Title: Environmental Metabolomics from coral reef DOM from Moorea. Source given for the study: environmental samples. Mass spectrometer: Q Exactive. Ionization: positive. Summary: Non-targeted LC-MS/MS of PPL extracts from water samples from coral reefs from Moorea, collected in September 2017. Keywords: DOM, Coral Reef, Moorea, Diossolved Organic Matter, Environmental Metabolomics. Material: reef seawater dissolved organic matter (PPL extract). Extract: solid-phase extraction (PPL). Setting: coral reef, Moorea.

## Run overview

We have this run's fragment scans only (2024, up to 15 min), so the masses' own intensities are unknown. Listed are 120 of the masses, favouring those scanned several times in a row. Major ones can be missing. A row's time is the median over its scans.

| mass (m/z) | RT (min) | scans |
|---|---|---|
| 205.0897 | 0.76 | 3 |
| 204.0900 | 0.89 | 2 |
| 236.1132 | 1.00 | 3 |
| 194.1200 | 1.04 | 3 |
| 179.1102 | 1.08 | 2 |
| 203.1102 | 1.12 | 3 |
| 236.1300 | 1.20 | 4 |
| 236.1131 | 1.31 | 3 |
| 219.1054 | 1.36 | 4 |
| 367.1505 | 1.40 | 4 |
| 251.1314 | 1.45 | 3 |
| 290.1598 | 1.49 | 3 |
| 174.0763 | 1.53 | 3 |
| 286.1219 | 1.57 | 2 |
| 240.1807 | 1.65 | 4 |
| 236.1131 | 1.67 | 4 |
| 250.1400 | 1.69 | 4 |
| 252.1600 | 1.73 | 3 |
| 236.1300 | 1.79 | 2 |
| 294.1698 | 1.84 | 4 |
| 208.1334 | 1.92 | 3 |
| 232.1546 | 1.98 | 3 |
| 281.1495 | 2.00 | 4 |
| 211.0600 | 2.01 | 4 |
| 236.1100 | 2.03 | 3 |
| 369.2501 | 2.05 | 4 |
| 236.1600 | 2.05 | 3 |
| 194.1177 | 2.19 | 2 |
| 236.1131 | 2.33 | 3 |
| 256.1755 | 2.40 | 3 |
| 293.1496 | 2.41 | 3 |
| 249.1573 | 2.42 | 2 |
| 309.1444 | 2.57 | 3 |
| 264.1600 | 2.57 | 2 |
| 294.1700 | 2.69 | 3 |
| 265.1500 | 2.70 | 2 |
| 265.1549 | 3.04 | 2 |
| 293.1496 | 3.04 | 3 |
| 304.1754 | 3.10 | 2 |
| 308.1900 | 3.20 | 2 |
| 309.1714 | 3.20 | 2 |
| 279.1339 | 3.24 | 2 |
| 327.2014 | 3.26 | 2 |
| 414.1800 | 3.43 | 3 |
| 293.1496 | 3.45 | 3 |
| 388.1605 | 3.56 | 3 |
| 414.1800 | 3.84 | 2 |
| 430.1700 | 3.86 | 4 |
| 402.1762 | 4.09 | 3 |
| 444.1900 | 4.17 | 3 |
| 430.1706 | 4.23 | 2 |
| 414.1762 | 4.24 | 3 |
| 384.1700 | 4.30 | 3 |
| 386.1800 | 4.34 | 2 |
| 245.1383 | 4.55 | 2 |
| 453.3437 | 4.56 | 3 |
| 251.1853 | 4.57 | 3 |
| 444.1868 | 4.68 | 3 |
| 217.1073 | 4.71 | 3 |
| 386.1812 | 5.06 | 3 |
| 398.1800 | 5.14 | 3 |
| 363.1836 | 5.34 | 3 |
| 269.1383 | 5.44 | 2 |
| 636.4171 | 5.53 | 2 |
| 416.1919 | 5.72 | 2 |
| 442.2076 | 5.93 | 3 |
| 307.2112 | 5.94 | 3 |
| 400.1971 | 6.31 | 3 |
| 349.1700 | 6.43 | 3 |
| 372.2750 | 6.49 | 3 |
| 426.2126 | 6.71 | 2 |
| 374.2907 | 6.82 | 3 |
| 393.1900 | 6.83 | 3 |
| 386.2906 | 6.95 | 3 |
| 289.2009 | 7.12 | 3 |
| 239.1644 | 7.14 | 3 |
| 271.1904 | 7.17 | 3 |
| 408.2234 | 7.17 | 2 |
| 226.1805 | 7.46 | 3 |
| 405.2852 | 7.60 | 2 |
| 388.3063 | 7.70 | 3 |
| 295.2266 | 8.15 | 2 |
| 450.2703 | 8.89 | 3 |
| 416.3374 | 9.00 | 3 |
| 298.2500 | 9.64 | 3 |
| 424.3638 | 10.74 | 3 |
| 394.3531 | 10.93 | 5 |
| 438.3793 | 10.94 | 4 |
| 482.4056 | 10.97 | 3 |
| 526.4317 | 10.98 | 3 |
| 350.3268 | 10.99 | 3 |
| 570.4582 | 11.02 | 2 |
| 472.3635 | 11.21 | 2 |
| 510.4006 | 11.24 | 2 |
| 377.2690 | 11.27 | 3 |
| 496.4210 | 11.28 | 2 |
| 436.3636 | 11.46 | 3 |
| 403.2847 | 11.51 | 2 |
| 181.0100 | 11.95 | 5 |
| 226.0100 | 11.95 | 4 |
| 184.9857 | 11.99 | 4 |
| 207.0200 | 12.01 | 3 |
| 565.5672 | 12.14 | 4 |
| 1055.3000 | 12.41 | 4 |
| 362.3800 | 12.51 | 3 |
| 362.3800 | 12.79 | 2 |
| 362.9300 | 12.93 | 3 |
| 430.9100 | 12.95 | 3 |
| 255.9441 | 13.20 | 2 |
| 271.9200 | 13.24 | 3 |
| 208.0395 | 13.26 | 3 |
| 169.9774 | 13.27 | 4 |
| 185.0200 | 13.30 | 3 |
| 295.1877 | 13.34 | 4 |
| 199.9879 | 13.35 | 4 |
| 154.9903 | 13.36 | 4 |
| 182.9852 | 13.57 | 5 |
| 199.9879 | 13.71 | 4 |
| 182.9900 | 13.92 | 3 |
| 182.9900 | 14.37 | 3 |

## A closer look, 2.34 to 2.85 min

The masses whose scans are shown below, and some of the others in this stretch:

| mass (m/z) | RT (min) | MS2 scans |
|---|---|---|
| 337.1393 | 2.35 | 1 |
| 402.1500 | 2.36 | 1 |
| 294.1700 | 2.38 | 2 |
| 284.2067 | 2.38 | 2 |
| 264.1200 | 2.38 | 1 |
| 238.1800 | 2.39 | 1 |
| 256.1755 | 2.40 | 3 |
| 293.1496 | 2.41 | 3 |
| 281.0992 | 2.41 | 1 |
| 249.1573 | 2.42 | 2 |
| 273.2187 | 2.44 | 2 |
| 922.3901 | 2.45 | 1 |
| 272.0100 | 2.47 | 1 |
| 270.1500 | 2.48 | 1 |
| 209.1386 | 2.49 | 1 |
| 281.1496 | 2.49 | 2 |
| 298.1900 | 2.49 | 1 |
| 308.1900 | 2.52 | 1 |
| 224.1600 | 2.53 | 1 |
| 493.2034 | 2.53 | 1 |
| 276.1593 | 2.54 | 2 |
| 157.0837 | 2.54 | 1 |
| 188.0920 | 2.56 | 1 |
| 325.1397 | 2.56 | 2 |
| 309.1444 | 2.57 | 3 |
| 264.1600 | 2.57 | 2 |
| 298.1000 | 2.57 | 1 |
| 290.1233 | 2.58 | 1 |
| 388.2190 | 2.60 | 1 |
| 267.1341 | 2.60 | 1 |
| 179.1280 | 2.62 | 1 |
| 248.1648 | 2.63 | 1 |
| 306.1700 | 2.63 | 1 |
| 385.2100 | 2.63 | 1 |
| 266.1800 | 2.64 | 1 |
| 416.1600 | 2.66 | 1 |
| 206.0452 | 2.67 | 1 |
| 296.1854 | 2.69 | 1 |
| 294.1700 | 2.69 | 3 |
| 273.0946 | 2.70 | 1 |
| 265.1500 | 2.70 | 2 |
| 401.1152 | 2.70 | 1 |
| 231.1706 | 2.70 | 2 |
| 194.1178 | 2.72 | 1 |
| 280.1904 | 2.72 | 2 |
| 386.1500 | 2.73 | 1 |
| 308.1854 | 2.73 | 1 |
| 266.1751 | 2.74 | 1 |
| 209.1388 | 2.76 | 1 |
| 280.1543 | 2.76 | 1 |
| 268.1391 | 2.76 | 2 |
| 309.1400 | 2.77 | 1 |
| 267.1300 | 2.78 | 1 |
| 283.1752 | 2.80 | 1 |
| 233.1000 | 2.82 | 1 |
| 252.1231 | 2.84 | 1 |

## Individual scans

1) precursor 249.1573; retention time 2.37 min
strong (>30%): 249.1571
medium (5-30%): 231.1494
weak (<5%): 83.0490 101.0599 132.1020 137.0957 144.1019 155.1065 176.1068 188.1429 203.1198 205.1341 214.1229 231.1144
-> Ion formula C12H22N2NaO2+; adduct and structure open. This ion alone may not settle the call.

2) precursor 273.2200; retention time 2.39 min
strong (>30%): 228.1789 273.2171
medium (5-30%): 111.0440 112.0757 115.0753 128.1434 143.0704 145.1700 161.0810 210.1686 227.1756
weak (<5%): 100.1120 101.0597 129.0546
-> Not annotated.

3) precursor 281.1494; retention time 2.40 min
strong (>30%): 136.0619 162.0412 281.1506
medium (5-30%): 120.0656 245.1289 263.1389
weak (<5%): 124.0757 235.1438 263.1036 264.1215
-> Ion formula C14H21N2O4+; adduct and structure open. A better scan would help confirm this.

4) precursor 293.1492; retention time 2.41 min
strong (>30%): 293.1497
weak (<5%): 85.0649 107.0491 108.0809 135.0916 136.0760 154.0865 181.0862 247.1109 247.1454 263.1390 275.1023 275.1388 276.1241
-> Ion formula C15H21N2O4+; adduct and structure open. Confidence 0.97.
Peak formulas, by exact mass: m/z 85.0649 C5H9O+ | m/z 107.0491 C7H7O+ | m/z 108.0809 C7H10N+ | m/z 135.0916 C8H11N2+ | m/z 136.0760 C8H10NO+ | m/z 154.0865 C8H12NO2+ | m/z 181.0862 C10H13O3+ | m/z 263.1390 C14H19N2O3+ (loss of CH2O) | m/z 275.1388 C15H19N2O3+ (loss of H2O) | m/z 276.1241 C15H18NO4+ (loss of NH3) | m/z 293.1497 C15H21N2O4+ (precursor)

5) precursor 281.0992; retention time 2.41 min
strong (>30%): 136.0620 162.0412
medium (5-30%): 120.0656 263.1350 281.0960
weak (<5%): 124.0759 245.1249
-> [M+H]+ of C10H12N6O4; best candidate, uncertain: 3-hydroxy-2-(7H-purin-6-ylcarbamoylamino)butanoic acid, CC(O)C(NC(=O)Nc1ncnc2nc[nH]c12)C(=O)O. Confidence 0.66.
Peak formulas, by exact mass: m/z 120.0656 C4H10NO3+ | m/z 136.0620 C5H6N5+ | m/z 162.0412 C6H4N5O+
Candidates for C10H12N6O4 [M+H]+, with the chance of each: 3-hydroxy-2-(7H-purin-6-ylcarbamoylamino)butanoic acid, CC(O)C(NC(=O)Nc1ncnc2nc[nH]c12)C(=O)O 66% | not listed 34%

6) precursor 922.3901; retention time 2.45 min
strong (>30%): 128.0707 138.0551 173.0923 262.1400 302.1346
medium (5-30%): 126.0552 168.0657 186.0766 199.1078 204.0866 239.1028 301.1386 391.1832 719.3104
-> [M+H]+ of C37H59N7O20. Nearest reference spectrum (NAG)(anNAM)-AemA, CC(=O)NC1C(OC2C3COC(O3)C(NC(C)=O)C2OC(C)C(=O)NC(C)C(=O)NC(CCC(=O)NC(CCCC(N)C(=O)O)C(=O)NC(C)C(=O)O)C(=O)O)OC(CO)C(O)C1O; the fit is partial, so an isomer is as likely. (Organic acids and derivatives > Carboxylic acids and derivatives).
Peak formulas, by exact mass: m/z 126.0552 C6H8NO2+ | m/z 128.0707 C6H10NO2+ | m/z 138.0551 C7H8NO2+ | m/z 168.0657 C8H10NO3+ | m/z 173.0923 C7H13N2O3+ | m/z 199.1078 C9H15N2O3+ | m/z 204.0866 C8H14NO5+ | m/z 239.1028 C11H15N2O4+ | m/z 262.1400 C10H20N3O5+ | m/z 302.1346 C12H20N3O6+ | m/z 391.1832 C15H27N4O8+

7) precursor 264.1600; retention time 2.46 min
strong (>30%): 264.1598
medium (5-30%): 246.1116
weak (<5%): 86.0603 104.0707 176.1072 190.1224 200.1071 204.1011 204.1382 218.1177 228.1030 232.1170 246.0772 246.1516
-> Ion formula C15H22NO3+; adduct and structure open. Confidence 0.95.
Peak formulas, by exact mass: m/z 86.0603 C4H8NO+ | m/z 104.0707 C4H10NO2+ | m/z 176.1072 C11H14NO+ (loss of C4H8O2) | m/z 190.1224 C12H16NO+ (loss of C3H6O2) | m/z 200.1071 C13H14NO+ | m/z 204.1011 C12H14NO2+ (loss of C3H8O) | m/z 204.1382 C13H18NO+ (loss of C2H4O2) | m/z 218.1177 C13H16NO2+ (loss of C2H6O) | m/z 264.1598 C15H22NO3+ (precursor)

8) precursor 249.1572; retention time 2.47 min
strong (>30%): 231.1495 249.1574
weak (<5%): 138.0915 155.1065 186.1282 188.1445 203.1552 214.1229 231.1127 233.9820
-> Ion formula C12H22N2NaO2+; adduct and structure open. This ion alone may not settle the call.

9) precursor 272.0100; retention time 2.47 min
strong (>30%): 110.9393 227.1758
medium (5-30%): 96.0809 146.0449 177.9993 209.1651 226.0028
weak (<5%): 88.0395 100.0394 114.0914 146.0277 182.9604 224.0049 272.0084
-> Unassigned.

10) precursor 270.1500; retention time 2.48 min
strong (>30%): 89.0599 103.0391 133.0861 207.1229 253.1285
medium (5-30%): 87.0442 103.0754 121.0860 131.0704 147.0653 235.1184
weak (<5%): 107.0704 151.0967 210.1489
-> By mass alone: 133.0861 C6H13O3+, 121.0860 C5H13O3+, 103.0754 C5H11O2+, 89.0599 C4H9O2+, 87.0442 C4H7O2+.

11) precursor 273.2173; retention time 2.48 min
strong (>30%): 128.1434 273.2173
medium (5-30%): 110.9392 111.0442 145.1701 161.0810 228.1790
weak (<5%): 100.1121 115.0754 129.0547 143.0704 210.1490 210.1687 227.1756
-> Tentative composition C14H29N2O3+. Confidence 0.55.
Peak formulas, by exact mass: m/z 100.1121 C6H14N+ | m/z 111.0442 C6H7O2+ | m/z 115.0754 C6H11O2+ | m/z 128.1434 C8H18N+ | m/z 129.0547 C6H9O3+ | m/z 143.0704 C7H11O3+ | m/z 145.1701 C8H21N2+ | m/z 210.1490 C12H20NO2+ | m/z 227.1756 C12H23N2O2+ (loss of C2H6O) | m/z 273.2173 C14H29N2O3+ (precursor)

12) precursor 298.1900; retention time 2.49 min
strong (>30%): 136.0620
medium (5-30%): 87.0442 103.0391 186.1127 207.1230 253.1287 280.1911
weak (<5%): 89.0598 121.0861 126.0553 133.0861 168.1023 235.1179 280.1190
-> By mass alone: 87.0442 C4H7O2+.

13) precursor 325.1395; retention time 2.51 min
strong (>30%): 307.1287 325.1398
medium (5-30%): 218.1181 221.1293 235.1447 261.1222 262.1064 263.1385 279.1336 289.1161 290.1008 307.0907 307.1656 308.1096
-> Ion formula C15H21N2O6+; adduct and structure open. Confidence 0.99.
Peak formulas, by exact mass: m/z 218.1181 C13H16NO2+ | m/z 221.1293 C12H17N2O2+ | m/z 235.1447 C13H19N2O2+ (loss of C2H2O4) | m/z 263.1385 C14H19N2O3+ (loss of CH2O3) | m/z 279.1336 C14H19N2O4+ (loss of CH2O2) | m/z 307.1287 C15H19N2O5+ (loss of H2O) | m/z 325.1398 C15H21N2O6+ (precursor)

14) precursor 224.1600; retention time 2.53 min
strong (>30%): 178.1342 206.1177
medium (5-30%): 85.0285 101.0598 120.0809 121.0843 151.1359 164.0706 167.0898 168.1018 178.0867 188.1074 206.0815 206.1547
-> Unknown.

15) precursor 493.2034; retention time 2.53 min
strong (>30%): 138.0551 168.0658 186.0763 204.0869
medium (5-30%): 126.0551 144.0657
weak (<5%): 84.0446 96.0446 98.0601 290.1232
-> Ion formula C20H33N2O12+; adduct and structure open. Confidence 1.00. Likely class: Organooxygen compounds.
Peak formulas, by exact mass: m/z 84.0446 C4H6NO+ | m/z 98.0601 C5H8NO+ | m/z 126.0551 C6H8NO2+ | m/z 138.0551 C7H8NO2+ | m/z 144.0657 C6H10NO3+ | m/z 168.0658 C8H10NO3+ | m/z 186.0763 C8H12NO4+ | m/z 204.0869 C8H14NO5+

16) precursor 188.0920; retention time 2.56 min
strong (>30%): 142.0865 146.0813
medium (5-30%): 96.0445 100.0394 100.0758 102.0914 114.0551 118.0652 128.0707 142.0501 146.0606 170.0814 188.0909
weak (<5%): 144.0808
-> Likely formula C8H13NO4 ([M+H]+, ion C8H14NO4+). Confidence 0.94.
Peak formulas, by exact mass: m/z 96.0445 C5H6NO+ (loss of C3H8O3) | m/z 100.0394 C4H6NO2+ (loss of C4H8O2) | m/z 100.0758 C5H10NO+ (loss of C3H4O3) | m/z 102.0914 C5H12NO+ (loss of C3H2O3) | m/z 114.0551 C5H8NO2+ (loss of C3H6O2) | m/z 128.0707 C6H10NO2+ (loss of C2H4O2) | m/z 142.0501 C6H8NO3+ (loss of C2H6O) | m/z 142.0865 C7H12NO2+ (loss of CH2O2) | m/z 146.0813 C6H12NO3+ (loss of C2H2O) | m/z 170.0814 C8H12NO3+ (loss of H2O) | m/z 188.0909 C8H14NO4+ (precursor)

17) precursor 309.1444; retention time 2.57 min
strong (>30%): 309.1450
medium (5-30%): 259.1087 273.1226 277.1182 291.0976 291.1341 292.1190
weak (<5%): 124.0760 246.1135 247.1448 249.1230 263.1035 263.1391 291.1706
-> Ion formula C15H21N2O5+; adduct and structure open. Confidence 1.00.
Peak formulas, by exact mass: m/z 124.0760 C7H10NO+ | m/z 246.1135 C14H16NO3+ (loss of CH5NO2) | m/z 247.1448 C14H19N2O2+ (loss of CH2O3) | m/z 249.1230 C13H17N2O3+ (loss of C2H4O2) | m/z 259.1087 C14H15N2O3+ | m/z 263.1035 C13H15N2O4+ (loss of C2H6O) | m/z 263.1391 C14H19N2O3+ (loss of CH2O2) | m/z 273.1226 C15H17N2O3+ (loss of 2 H2O) | m/z 277.1182 C14H17N2O4+ (loss of CH4O) | m/z 291.1341 C15H19N2O4+ (loss of H2O) | m/z 292.1190 C15H18NO5+ (loss of NH3) | m/z 309.1450 C15H21N2O5+ (precursor)

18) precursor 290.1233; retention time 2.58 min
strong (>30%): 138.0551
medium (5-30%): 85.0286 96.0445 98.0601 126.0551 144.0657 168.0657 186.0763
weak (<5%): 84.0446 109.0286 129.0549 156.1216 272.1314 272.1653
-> Ion formula C12H20NO7+; adduct and structure open. Confidence 1.00. Likely class: Organooxygen compounds.
Peak formulas, by exact mass: m/z 84.0446 C4H6NO+ | m/z 85.0286 C4H5O2+ | m/z 96.0445 C5H6NO+ | m/z 98.0601 C5H8NO+ | m/z 126.0551 C6H8NO2+ | m/z 138.0551 C7H8NO2+ | m/z 144.0657 C6H10NO3+ | m/z 168.0657 C8H10NO3+ | m/z 186.0763 C8H12NO4+

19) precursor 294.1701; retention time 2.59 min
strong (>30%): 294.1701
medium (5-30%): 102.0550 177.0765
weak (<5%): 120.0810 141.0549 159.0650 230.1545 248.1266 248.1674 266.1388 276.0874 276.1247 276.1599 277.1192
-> Ion formula C16H24NO4+; adduct and structure open. A better scan would help confirm this. Confidence 0.97.
Peak formulas, by exact mass: m/z 102.0550 C4H8NO2+ | m/z 120.0810 C8H10N+ | m/z 141.0549 C7H9O3+ | m/z 159.0650 C7H11O4+ | m/z 230.1545 C15H20NO+ (loss of CH2O2 + H2O) | m/z 266.1388 C14H20NO4+ (loss of C2H4) | m/z 276.1599 C16H22NO3+ (loss of H2O) | m/z 294.1701 C16H24NO4+ (precursor)

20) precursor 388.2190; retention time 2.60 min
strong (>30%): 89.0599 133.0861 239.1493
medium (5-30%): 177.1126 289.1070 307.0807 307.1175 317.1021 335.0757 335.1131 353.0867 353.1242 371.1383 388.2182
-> Likely formula C15H30O10 ([M+NH4]+, ion C15H34NO10+). Confidence 0.95.
Peak formulas, by exact mass: m/z 89.0599 C4H9O2+ | m/z 133.0861 C6H13O3+ | m/z 177.1126 C8H17O4+ | m/z 239.1493 C10H23O6+ | m/z 388.2182 C15H34NO10+ (precursor)

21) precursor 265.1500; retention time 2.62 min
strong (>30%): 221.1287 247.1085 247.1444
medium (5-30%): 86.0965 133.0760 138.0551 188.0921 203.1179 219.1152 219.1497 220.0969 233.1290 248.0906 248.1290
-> By mass alone: 133.0760 C8H9N2+, 86.0965 C5H12N+.

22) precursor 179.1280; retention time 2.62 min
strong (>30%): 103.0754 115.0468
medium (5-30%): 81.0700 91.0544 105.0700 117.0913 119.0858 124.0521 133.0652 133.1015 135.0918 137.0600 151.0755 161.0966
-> Likely formula C8H18O4 ([M+H]+, ion C8H19O4+). Confidence 0.94.
Peak formulas, by exact mass: m/z 81.0700 C6H9+ | m/z 91.0544 C7H7+ | m/z 103.0754 C5H11O2+ (loss of C3H8O2) | m/z 117.0913 C6H13O2+ (loss of C2H6O2)
Candidates for C8H18O4 [M+H]+, with the chance of each: 2-(2-(2-ethoxyethoxy)ethoxy)ethanol, COCCOCCOCCOC 13% | 3-[3-(2-hydroxyethoxy)propoxy]propan-1-ol, OCCCOCCCOCCO 4% | not listed 83%

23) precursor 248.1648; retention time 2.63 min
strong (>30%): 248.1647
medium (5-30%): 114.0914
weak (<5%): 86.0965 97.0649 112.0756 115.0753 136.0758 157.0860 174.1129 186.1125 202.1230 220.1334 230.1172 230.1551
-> Ion formula C15H22NO2+; adduct and structure open. Confidence 0.94.
Peak formulas, by exact mass: m/z 86.0965 C5H12N+ | m/z 97.0649 C6H9O+ | m/z 112.0756 C6H10NO+ | m/z 114.0914 C6H12NO+ | m/z 115.0753 C6H11O2+ | m/z 136.0758 C8H10NO+ | m/z 202.1230 C13H16NO+ (loss of C2H6O) | m/z 220.1334 C13H18NO2+ (loss of C2H4) | m/z 248.1647 C15H22NO2+ (precursor)

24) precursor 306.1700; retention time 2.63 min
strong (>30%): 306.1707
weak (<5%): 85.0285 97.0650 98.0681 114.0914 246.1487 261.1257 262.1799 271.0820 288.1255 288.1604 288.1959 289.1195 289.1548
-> Ion formula C17H24NO4+; adduct and structure open. Confidence 0.96.
Peak formulas, by exact mass: m/z 85.0285 C4H5O2+ | m/z 97.0650 C6H9O+ | m/z 114.0914 C6H12NO+ | m/z 246.1487 C15H20NO2+ (loss of C2H4O2) | m/z 262.1799 C16H24NO2+ (loss of CO2) | m/z 288.1604 C17H22NO3+ (loss of H2O) | m/z 306.1707 C17H24NO4+ (precursor)

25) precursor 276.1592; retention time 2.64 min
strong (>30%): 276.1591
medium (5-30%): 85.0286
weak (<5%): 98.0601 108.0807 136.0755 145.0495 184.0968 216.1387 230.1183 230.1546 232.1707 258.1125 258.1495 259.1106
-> Ion formula C16H22NO3+; adduct and structure open. Confidence 0.99.
Peak formulas, by exact mass: m/z 85.0286 C4H5O2+ | m/z 98.0601 C5H8NO+ | m/z 108.0807 C7H10N+ | m/z 136.0755 C8H10NO+ | m/z 184.0968 C9H14NO3+ (loss of C7H8) | m/z 216.1387 C14H18NO+ (loss of C2H4O2) | m/z 230.1183 C14H16NO2+ (loss of C2H6O) | m/z 230.1546 C15H20NO+ (loss of CH2O2) | m/z 232.1707 C15H22NO+ (loss of CO2) | m/z 258.1495 C16H20NO2+ (loss of H2O) | m/z 276.1591 C16H22NO3+ (precursor)

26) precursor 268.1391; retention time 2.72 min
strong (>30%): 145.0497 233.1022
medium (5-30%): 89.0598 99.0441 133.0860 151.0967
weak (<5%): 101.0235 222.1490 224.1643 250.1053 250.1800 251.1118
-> Likely formula C10H18O7 ([M+NH4]+, ion C10H22NO7+). Confidence 1.00.
Peak formulas, by exact mass: m/z 89.0598 C4H9O2+ | m/z 99.0441 C5H7O2+ | m/z 101.0235 C4H5O3+ | m/z 133.0860 C6H13O3+ | m/z 145.0497 C6H9O4+ | m/z 151.0967 C6H15O4+ | m/z 233.1022 C10H17O6+ (loss of H2O + NH3)
Candidates for C10H18O7 [M+NH4]+, with the chance of each: 4-[2-[2-(2-hydroxyethoxy)ethoxy]ethoxy]-4-oxobutanoic acid, O=C(O)CCC(=O)OCCOCCOCCO (in silico) 14% | not listed 86%

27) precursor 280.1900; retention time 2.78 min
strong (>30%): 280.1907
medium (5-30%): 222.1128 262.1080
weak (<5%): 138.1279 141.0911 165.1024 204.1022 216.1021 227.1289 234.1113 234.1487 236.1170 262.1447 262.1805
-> Tentative composition C16H26NO3+. Confidence 0.72.
Peak formulas, by exact mass: m/z 138.1279 C9H16N+ | m/z 141.0911 C8H13O2+ | m/z 222.1128 C12H16NO3+ (loss of C4H10) | m/z 234.1487 C14H20NO2+ (loss of C2H6O) | m/z 262.1805 C16H24NO2+ (loss of H2O) | m/z 280.1907 C16H26NO3+ (precursor)

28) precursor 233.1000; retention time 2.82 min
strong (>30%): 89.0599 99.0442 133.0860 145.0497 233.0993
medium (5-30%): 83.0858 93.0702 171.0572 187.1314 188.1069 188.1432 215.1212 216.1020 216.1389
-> By mass alone: 133.0860 C6H13O3+, 93.0702 C7H9+, 89.0599 C4H9O2+, 83.0858 C6H11+.

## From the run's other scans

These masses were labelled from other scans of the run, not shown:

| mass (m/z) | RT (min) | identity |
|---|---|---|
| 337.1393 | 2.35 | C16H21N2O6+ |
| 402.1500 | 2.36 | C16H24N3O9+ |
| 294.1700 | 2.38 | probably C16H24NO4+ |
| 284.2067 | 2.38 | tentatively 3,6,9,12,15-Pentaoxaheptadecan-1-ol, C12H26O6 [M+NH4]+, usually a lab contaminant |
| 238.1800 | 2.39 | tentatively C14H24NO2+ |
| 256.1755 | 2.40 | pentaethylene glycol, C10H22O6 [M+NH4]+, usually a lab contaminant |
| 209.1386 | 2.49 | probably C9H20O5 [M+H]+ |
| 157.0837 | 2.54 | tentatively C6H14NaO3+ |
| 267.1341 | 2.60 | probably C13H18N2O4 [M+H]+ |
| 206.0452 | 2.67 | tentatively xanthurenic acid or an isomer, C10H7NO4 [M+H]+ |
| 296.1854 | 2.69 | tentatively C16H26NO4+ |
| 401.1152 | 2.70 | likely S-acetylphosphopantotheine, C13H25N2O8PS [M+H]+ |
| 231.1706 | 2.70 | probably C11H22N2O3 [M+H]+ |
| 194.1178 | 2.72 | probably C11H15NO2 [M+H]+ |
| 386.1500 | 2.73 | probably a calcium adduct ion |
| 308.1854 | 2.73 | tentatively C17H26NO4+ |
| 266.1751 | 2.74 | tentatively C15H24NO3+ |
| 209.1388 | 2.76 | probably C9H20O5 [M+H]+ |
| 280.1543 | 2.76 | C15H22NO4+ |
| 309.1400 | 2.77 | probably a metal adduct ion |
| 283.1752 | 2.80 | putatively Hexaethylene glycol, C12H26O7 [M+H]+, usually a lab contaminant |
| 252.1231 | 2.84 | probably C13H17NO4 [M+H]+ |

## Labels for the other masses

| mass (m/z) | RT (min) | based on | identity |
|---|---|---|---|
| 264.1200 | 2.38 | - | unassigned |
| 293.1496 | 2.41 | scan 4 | C15H21N2O4+ |
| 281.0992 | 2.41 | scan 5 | tentatively 3-hydroxy-2-(7H-purin-6-ylcarbamoylamino)butanoic acid, C10H12N6O4 [M+H]+ |
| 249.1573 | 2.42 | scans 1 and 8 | probably C12H22N2NaO2+ |
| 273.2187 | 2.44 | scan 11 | tentatively C14H29N2O3+ |
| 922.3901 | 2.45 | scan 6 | tentatively (NAG)(anNAM)-AemA or an isomer, C37H59N7O20 [M+H]+ |
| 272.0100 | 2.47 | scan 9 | unassigned |
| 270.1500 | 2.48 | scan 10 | unassigned |
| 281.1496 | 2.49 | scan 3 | probably C14H21N2O4+ |
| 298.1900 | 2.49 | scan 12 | unassigned |
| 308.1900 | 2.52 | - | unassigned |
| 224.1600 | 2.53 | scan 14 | unassigned |
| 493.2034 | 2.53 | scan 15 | C20H33N2O12+ |
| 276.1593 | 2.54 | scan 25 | C16H22NO3+ |
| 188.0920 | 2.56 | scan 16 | probably C8H13NO4 [M+H]+ |
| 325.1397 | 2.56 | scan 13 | C15H21N2O6+ |
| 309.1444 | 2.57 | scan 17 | C15H21N2O5+ |
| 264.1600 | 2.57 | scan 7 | C15H22NO3+ |
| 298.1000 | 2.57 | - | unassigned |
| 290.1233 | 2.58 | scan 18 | C12H20NO7+ |
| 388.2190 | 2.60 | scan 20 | probably C15H30O10 [M+NH4]+ |
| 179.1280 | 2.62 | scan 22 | probably C8H18O4 [M+H]+ |
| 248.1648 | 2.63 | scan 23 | C15H22NO2+ |
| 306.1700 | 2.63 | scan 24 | C17H24NO4+ |
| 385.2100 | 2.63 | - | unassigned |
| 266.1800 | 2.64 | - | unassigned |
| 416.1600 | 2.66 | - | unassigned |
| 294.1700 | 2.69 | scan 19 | probably C16H24NO4+ |
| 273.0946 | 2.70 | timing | probably [M+Na]+ of the molecule that gives 268.1391 (C10H18O7) |
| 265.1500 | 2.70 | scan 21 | unassigned |
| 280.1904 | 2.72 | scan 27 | tentatively C16H26NO3+ |
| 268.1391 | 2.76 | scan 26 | probably C10H18O7 [M+NH4]+ |
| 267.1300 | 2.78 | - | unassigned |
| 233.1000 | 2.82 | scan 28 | unassigned |

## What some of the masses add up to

- At 2.76 min, 2 masses probably come from one molecule, C10H18O7: 268.1391 [M+NH4]+ and 273.0946 [M+Na]+.